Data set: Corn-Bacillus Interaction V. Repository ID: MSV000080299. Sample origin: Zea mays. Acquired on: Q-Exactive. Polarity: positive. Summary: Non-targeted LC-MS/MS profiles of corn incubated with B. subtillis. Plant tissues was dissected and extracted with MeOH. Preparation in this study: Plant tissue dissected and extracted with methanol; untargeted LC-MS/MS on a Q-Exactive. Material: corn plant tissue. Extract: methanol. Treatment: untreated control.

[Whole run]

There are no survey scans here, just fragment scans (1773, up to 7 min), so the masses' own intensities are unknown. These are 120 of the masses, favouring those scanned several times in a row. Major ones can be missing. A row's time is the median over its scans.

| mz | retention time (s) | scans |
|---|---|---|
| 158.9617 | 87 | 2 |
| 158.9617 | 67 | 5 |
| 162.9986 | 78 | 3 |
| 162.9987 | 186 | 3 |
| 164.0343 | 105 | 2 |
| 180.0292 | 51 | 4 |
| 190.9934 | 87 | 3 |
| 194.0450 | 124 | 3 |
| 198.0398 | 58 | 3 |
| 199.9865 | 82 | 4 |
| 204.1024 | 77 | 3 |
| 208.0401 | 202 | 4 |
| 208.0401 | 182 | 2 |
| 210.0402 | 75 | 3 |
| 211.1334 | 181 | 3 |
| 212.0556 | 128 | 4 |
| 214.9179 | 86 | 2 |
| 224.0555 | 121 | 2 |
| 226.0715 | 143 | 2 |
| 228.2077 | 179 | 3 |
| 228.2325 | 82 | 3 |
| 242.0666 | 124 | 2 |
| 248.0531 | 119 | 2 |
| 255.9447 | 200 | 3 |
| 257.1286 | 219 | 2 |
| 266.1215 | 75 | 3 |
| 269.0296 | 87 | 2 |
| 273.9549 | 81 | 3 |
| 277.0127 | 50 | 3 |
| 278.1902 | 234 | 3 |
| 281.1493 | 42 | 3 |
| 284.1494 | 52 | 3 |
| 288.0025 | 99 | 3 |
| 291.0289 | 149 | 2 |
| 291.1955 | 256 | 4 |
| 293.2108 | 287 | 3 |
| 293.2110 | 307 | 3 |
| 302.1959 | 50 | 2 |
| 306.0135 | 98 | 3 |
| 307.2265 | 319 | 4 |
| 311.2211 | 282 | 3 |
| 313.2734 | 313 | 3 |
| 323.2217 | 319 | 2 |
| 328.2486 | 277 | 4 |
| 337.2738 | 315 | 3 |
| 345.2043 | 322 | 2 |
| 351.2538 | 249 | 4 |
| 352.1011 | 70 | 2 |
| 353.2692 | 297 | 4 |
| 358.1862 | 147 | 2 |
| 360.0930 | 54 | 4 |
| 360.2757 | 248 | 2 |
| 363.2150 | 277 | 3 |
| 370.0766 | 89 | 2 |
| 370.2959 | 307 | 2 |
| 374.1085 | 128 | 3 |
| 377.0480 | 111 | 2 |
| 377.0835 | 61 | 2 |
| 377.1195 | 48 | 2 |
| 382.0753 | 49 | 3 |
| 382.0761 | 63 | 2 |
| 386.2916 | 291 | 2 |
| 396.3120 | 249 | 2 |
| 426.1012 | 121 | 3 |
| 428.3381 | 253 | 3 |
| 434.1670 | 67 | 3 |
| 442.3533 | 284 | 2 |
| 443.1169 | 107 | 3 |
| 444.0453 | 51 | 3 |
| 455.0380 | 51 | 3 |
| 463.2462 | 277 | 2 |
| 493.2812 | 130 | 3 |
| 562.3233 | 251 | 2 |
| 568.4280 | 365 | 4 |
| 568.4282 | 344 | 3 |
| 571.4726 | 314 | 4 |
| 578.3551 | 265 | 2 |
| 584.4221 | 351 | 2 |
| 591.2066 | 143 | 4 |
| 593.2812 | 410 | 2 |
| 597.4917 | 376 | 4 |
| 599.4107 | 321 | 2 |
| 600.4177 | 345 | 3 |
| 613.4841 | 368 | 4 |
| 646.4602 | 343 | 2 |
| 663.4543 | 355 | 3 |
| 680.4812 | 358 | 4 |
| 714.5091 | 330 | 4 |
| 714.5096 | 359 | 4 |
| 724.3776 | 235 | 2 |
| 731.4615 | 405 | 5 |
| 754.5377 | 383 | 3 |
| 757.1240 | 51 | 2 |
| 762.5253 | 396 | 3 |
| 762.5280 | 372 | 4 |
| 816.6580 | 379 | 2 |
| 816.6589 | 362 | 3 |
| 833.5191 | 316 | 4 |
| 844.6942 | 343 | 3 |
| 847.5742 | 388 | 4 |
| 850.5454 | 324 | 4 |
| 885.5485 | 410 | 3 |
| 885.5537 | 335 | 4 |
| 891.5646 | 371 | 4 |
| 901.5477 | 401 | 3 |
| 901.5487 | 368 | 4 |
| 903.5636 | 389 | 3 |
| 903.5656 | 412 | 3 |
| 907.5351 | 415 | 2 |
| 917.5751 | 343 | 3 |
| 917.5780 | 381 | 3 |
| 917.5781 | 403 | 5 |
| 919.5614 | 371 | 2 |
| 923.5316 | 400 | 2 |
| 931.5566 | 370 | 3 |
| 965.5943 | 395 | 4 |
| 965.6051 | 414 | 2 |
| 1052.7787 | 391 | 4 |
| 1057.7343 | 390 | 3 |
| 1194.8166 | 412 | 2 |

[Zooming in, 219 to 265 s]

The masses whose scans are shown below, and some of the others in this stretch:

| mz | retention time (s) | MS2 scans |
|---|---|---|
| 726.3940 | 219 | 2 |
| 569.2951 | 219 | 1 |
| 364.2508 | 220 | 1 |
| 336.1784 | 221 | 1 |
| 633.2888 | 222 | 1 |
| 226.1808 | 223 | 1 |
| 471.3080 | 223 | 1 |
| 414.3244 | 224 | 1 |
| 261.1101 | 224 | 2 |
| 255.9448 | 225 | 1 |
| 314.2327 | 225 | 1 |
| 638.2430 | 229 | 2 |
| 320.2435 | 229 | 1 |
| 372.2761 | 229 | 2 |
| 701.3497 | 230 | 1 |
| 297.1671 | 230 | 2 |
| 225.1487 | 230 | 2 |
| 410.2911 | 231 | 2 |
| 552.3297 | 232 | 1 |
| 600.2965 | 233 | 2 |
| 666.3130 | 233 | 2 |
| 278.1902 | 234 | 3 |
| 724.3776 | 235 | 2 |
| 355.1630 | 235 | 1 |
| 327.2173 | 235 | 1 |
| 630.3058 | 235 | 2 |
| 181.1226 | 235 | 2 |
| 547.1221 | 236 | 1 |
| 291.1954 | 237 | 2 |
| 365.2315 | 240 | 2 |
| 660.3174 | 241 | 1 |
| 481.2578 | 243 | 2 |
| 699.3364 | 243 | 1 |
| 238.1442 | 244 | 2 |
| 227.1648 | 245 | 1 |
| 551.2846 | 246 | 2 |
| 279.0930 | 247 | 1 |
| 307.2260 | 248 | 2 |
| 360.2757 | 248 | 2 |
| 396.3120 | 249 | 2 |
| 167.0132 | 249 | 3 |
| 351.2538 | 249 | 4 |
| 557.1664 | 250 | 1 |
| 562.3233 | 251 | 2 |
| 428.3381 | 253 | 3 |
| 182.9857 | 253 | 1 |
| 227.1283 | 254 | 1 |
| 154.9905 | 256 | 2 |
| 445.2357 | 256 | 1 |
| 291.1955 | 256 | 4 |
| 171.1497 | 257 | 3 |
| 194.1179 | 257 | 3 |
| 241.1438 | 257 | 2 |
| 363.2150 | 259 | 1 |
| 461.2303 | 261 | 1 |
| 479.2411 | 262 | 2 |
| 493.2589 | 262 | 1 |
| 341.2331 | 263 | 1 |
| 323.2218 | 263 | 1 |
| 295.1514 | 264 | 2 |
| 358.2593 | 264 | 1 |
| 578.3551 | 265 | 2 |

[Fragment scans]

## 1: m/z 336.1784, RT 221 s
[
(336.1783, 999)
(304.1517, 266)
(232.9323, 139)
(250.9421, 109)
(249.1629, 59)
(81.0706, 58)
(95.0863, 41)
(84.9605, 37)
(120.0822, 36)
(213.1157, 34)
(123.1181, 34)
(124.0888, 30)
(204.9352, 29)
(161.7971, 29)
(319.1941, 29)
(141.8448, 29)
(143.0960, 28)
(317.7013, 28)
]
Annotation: Best ion formula, uncertain: C16H27NNaO5+. Another ion of the same compound would help confirm this.

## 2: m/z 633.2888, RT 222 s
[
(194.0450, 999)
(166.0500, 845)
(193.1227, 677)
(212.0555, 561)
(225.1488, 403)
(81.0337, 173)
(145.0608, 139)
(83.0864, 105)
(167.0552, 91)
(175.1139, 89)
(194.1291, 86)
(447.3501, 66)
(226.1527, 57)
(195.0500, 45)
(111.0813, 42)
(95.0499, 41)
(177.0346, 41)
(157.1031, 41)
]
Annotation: Small ions: 145.0608 C5H9N2O3+, 83.0864 C6H11+, 81.0337 C5H5O+.

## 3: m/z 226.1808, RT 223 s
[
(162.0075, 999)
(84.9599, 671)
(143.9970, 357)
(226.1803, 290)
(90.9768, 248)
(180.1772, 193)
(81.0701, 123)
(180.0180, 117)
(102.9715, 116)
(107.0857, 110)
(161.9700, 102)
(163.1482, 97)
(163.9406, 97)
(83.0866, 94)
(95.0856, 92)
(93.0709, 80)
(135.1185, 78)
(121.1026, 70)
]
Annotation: The ion is C13H24NO2+. This scan alone may not settle the call. Much of the strong signal is not assigned to this ion.

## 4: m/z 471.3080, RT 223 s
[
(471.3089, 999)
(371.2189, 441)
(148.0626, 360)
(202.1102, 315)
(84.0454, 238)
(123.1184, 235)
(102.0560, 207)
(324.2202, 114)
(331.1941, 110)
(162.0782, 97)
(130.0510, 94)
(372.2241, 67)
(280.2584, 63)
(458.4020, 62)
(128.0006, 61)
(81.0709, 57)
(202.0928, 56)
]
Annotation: Best ion formula, uncertain: C24H43N2O7+. This scan alone may not settle the call. Estimated probability 0.72.
Annotated peaks:
  471.3089 = precursor
  371.2189 = C18H31N2O6+
  324.2202 = C21H28N2O+•
  202.1102 = C12H14N2O+•
  162.0782 = C9H10N2O+•
  148.0626 = C8H8N2O+•
  102.0560 = C4H8NO2+
  84.0454 = C4H6NO+
  81.0709 = C6H9+

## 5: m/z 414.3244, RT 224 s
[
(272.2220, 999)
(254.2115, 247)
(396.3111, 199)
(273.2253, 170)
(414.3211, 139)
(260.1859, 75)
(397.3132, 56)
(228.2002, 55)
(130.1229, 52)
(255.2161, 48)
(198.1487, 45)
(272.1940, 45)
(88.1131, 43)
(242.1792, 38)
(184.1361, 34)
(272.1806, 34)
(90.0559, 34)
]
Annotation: Best ion formula, uncertain: C23H44NO5+. This scan alone may not settle the call. Estimated probability 0.56.
Annotated peaks:
  414.3211 = precursor
  396.3111 = C23H42NO4+ (H2O lost)
  272.2220 = C15H30NO3+
  260.1859 = C13H26NO4+
  254.2115 = C15H28NO2+
  198.1487 = C11H20NO2+
  130.1229 = C7H16NO+
  88.1131 = C5H14N+

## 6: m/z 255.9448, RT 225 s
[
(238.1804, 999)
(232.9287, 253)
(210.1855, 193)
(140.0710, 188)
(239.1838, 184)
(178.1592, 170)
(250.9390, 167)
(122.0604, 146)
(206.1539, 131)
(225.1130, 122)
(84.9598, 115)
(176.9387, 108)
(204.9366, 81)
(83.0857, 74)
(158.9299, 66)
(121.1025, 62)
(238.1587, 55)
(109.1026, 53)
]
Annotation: Reads as inorganic or metal-containing ion. This scan alone may not settle the call. Estimated probability 0.78.

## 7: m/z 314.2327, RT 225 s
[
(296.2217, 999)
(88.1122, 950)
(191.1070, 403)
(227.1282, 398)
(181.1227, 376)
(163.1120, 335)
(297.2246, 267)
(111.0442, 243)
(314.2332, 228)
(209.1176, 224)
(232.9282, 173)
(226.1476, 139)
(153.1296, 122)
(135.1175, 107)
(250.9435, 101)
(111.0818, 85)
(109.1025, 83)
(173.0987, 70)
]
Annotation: Best ion formula, uncertain: C17H32NO4+. Estimated probability 0.81.
Annotated peaks:
  314.2332 = precursor
  296.2217 = C17H30NO3+ (H2O lost)
  227.1282 = C12H19O4+ (C5H13N lost)
  181.1227 = C11H17O2+
  163.1120 = C11H15O+
  135.1175 = C10H15+
  111.0442 = C6H7O2+
  88.1122 = C5H14N+

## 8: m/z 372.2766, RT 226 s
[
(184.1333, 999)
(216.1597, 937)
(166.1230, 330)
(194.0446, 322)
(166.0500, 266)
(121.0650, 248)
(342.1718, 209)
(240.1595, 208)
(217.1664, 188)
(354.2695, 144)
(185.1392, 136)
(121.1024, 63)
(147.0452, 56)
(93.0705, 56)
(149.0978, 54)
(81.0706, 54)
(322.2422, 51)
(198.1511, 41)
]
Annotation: Best ion formula, uncertain: C20H38NO5+. This scan alone may not settle the call. Estimated probability 0.66.
Annotated peaks:
  240.1595 = C13H22NO3+
  216.1597 = C11H22NO3+
  184.1333 = C10H18NO2+
  166.1230 = C10H16NO+
  166.0500 = C8H8NO3+
  147.0452 = C9H7O2+
  121.0650 = C8H9O+
  93.0705 = C7H9+
  81.0706 = C6H9+

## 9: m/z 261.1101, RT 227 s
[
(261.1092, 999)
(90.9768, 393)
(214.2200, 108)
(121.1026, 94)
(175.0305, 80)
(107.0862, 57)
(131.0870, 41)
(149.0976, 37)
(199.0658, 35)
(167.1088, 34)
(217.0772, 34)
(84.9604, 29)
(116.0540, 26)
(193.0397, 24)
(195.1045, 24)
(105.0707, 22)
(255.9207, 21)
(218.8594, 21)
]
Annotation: Best ion formula, uncertain: C13H18NaO4+. This scan alone may not settle the call.

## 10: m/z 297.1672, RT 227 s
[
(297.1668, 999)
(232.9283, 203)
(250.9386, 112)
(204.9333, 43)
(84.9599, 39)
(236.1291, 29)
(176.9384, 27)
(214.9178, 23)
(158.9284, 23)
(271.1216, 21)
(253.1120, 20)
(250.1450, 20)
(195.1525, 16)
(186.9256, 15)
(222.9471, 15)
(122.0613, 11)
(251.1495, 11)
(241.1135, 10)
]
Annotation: Reads as inorganic or metal-containing ion. Estimated probability 0.80.

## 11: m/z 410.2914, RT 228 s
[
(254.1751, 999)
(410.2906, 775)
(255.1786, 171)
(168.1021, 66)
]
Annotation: Best ion formula, uncertain: C23H40NO5+. This scan alone may not settle the call. Estimated probability 0.67.
Annotated peaks:
  410.2906 = precursor
  254.1751 = C14H24NO3+
  168.1021 = C9H14NO2+

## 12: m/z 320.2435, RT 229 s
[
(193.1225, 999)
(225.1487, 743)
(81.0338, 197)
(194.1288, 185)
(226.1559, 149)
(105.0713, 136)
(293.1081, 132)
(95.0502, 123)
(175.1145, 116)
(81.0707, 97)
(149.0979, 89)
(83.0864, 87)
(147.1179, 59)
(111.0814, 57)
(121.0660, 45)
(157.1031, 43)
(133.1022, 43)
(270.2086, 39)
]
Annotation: Small ions: 111.0814 C7H11O+, 83.0864 C6H11+, 81.0707 C6H9+, 81.0338 C5H5O+. Formula candidates: C16H34NO5+ 0.30.

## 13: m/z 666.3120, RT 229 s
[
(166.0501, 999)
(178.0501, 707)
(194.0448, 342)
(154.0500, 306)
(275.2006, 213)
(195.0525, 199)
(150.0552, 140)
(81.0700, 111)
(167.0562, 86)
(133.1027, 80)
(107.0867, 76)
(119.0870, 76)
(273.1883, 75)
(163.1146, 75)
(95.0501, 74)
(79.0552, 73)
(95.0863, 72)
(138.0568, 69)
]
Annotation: Small ions: 95.0863 C7H11+, 95.0501 C6H7O+, 81.0700 C6H9+, 79.0552 C6H7+.

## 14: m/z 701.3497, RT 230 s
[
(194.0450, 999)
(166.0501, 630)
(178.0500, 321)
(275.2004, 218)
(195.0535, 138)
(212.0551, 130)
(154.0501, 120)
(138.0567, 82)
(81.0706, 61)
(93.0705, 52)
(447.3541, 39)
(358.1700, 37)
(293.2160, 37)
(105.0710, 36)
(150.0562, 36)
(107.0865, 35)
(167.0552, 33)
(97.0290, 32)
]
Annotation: Formula candidates: C40H47F2N4O5+ 0.52. If right, neutral C40H46F2N4O5, [M+H]+. Under C40H47F2N4O5+: fragments: 212.0551 C9H10NO5+, 195.0535 C4H8FN4O4+, 194.0450 C9H8NO4+, 178.0500 C9H8NO3+, 166.0501 C8H8NO3+, 154.0501 C7H8NO3+, 138.0567 C4H9FNO3+, 81.0706 C6H9+.

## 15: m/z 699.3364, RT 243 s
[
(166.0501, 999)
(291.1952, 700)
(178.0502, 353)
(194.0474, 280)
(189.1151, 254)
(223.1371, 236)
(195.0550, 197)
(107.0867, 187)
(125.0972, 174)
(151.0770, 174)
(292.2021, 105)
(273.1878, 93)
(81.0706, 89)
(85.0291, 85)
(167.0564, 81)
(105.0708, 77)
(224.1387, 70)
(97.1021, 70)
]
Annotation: Small ions: 105.0708 C8H9+, 97.1021 C7H13+, 85.0291 C4H5O2+, 81.0706 C6H9+.

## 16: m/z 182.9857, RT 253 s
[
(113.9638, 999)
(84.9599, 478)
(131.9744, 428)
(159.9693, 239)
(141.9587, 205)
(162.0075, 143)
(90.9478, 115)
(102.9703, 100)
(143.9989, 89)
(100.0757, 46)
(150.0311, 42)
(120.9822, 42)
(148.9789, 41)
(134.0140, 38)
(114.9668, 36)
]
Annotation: Reads as inorganic or metal-containing ion. Estimated probability 0.80.

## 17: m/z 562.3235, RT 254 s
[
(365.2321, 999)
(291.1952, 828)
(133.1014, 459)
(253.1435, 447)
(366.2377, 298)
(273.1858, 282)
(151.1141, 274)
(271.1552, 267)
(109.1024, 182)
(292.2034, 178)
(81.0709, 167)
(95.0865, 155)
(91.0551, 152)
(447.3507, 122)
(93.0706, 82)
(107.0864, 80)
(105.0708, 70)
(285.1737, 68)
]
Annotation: Best ion formula, uncertain: C27H48NO11+. Estimated probability 0.77.
Annotated peaks:
  365.2321 = C21H33O5+
  292.2034 = C18H28O3+•
  291.1952 = C18H27O3+
  273.1858 = C18H25O2+
  271.1552 = C14H23O5+
  253.1435 = C14H21O4+
  133.1014 = C10H13+
  107.0864 = C8H11+
  105.0708 = C8H9+
  95.0865 = C7H11+
  93.0706 = C7H9+
  91.0551 = C7H7+
  81.0709 = C6H9+

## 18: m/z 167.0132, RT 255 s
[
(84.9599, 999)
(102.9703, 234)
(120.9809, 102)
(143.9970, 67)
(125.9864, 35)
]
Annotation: Reads as inorganic or metal-containing ion. Estimated probability 0.80.

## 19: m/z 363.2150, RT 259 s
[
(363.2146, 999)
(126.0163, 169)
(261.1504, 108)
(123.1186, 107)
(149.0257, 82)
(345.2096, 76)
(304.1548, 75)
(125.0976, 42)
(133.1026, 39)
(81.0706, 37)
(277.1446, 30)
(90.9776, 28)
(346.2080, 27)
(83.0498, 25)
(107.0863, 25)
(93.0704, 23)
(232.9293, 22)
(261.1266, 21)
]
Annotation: Best ion formula, uncertain: C19H32NaO5+. Another ion of the same compound would help confirm this.

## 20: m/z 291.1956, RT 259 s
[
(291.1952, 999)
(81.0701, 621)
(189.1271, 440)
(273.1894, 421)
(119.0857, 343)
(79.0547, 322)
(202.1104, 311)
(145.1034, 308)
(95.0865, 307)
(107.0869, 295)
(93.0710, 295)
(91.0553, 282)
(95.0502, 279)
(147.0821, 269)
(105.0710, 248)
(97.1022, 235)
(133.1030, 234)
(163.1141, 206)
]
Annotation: The ion is C18H27O3+. This scan alone may not settle the call.

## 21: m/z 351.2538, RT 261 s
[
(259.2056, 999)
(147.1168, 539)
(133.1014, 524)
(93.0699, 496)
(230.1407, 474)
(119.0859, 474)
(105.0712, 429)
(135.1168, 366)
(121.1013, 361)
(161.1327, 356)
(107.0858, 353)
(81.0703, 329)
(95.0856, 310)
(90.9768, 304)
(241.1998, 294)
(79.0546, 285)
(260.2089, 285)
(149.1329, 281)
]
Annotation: C21H35O4+; most likely C21H34O4 as [M+H]+. No structure assigned. Estimated probability 0.91.
Annotated peaks:
  259.2056 = C18H27O+ (C3H8O3 lost)
  161.1327 = C12H17+
  149.1329 = C11H17+
  147.1168 = C11H15+
  135.1168 = C10H15+
  133.1014 = C10H13+
  121.1013 = C9H13+
  119.0859 = C9H11+
  107.0858 = C8H11+
  95.0856 = C7H11+
  93.0699 = C7H9+
  81.0703 = C6H9+
  79.0546 = C6H7+

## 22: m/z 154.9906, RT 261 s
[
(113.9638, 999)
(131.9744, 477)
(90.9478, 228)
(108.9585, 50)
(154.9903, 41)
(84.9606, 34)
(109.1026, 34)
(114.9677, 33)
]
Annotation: Reads as inorganic or metal-containing ion. Estimated probability 0.80.

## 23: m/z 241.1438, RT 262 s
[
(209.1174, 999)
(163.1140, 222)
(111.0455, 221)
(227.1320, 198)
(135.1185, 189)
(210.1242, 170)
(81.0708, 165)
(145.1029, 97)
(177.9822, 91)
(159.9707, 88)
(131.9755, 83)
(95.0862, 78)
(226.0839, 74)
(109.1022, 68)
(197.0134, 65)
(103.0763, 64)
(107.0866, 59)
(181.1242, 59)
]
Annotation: C13H21O4+; most likely C13H20O4 as [M+H]+. No structure assigned. This scan alone may not settle the call. Estimated probability 0.88.
Annotated peaks:
  210.1242 = C12H18O3+•
  209.1174 = C12H17O3+ (CH4O lost)
  109.1022 = C8H13+
  107.0866 = C8H11+
  103.0763 = C5H11O2+
  95.0862 = C7H11+
  81.0708 = C6H9+

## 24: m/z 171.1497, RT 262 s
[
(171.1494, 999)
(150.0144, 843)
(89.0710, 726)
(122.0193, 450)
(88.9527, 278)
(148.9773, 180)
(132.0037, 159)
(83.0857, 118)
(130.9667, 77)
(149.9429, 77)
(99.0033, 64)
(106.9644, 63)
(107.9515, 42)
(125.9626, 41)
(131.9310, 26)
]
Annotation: Best ion formula, uncertain: C9H19N2O+. This spectrum alone may not be enough to confirm it. Much of the strong signal is not assigned to this ion.

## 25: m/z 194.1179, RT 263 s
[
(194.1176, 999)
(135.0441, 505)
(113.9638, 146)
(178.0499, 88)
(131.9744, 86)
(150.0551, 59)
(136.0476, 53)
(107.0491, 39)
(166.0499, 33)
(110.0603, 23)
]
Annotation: C11H16NO2+; most likely C11H15NO2 as [M+H]+. No structure assigned. Estimated probability 0.74.
Annotated peaks:
  194.1176 = precursor
  150.0551 = C8H8NO2+ (C3H8 lost)
  135.0441 = C8H7O2+ (C3H9N lost)
  110.0603 = C6H8NO+ (C5H8O lost)
  107.0491 = C7H7O+ (C4H9NO lost)

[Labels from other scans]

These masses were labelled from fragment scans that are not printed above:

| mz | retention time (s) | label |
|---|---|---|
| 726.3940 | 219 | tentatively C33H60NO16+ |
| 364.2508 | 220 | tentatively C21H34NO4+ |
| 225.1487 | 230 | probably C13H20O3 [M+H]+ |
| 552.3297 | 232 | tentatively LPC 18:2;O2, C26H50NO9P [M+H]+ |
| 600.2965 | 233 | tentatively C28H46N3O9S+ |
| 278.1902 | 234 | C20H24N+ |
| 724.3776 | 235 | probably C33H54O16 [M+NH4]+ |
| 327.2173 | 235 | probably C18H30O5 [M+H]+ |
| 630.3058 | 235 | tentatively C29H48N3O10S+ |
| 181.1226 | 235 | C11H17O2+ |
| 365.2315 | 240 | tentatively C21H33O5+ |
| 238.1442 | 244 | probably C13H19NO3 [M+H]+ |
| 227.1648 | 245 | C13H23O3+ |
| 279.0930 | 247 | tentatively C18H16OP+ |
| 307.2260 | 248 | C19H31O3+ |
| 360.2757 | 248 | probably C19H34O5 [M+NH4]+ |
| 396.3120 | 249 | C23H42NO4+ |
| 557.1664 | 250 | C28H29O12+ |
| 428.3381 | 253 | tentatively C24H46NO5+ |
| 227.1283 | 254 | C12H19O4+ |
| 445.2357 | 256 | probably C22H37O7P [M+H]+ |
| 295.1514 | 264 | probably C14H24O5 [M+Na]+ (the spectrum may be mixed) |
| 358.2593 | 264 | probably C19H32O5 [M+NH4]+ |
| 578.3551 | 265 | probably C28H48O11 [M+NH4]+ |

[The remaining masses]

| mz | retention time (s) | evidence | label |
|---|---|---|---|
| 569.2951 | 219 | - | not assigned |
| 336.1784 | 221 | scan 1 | tentatively C16H27NNaO5+ |
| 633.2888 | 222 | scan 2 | not assigned |
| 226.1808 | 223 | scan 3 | probably C13H24NO2+ (the spectrum may be mixed) |
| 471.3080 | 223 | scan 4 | tentatively C24H43N2O7+ |
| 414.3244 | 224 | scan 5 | tentatively C23H44NO5+ |
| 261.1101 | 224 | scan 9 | tentatively C13H18NaO4+ |
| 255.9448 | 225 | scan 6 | probably an inorganic or metal-containing ion |
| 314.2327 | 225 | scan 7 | tentatively C17H32NO4+ |
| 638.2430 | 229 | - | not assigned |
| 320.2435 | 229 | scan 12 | not assigned |
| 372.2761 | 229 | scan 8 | tentatively C20H38NO5+ |
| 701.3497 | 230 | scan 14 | not assigned |
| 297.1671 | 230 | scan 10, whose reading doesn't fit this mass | not assigned |
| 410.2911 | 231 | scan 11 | tentatively C23H40NO5+ |
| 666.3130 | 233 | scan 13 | not assigned |
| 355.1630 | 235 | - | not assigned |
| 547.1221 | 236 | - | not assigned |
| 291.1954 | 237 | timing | probably [M+H-2H2O]+ of the molecule that gives 327.2173 (C18H30O5) |
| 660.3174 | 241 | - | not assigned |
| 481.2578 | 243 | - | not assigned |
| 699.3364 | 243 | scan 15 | not assigned |
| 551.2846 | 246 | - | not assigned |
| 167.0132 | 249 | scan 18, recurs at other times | probably an inorganic or metal-containing ion (perhaps background, or a peak's tail) |
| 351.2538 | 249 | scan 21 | probably C21H34O4 [M+H]+ |
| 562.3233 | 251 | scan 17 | tentatively C27H48NO11+ |
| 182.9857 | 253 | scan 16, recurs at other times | probably an inorganic or metal-containing ion (perhaps background, or a peak's tail) |
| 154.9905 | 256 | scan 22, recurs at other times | probably an inorganic or metal-containing ion (perhaps background, or a peak's tail) |
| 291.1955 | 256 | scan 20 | probably C18H27O3+ |
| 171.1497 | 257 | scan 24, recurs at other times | tentatively C9H19N2O+ (the spectrum may be mixed) (perhaps background, or a peak's tail) |
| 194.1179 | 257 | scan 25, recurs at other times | probably C11H15NO2 [M+H]+ (perhaps background, or a peak's tail) |
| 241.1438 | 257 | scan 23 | probably C13H20O4 [M+H]+ |
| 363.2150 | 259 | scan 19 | tentatively C19H32NaO5+ |
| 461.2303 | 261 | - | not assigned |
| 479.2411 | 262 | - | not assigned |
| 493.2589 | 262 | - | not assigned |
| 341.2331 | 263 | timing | probably [M+H]+ of the molecule that gives 358.2593 (C19H32O5) |
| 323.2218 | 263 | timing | probably [M+H-H2O]+ of the molecule that gives 358.2593 (C19H32O5) |

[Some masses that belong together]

- At 235 s, 2 masses probably come from one molecule, C18H30O5: 327.2173 [M+H]+ and 291.1954 [M+H-2H2O]+.
- At 264 s, 3 masses probably come from one molecule, C19H32O5: 358.2593 [M+NH4]+, 341.2331 [M+H]+ and 323.2218 [M+H-H2O]+.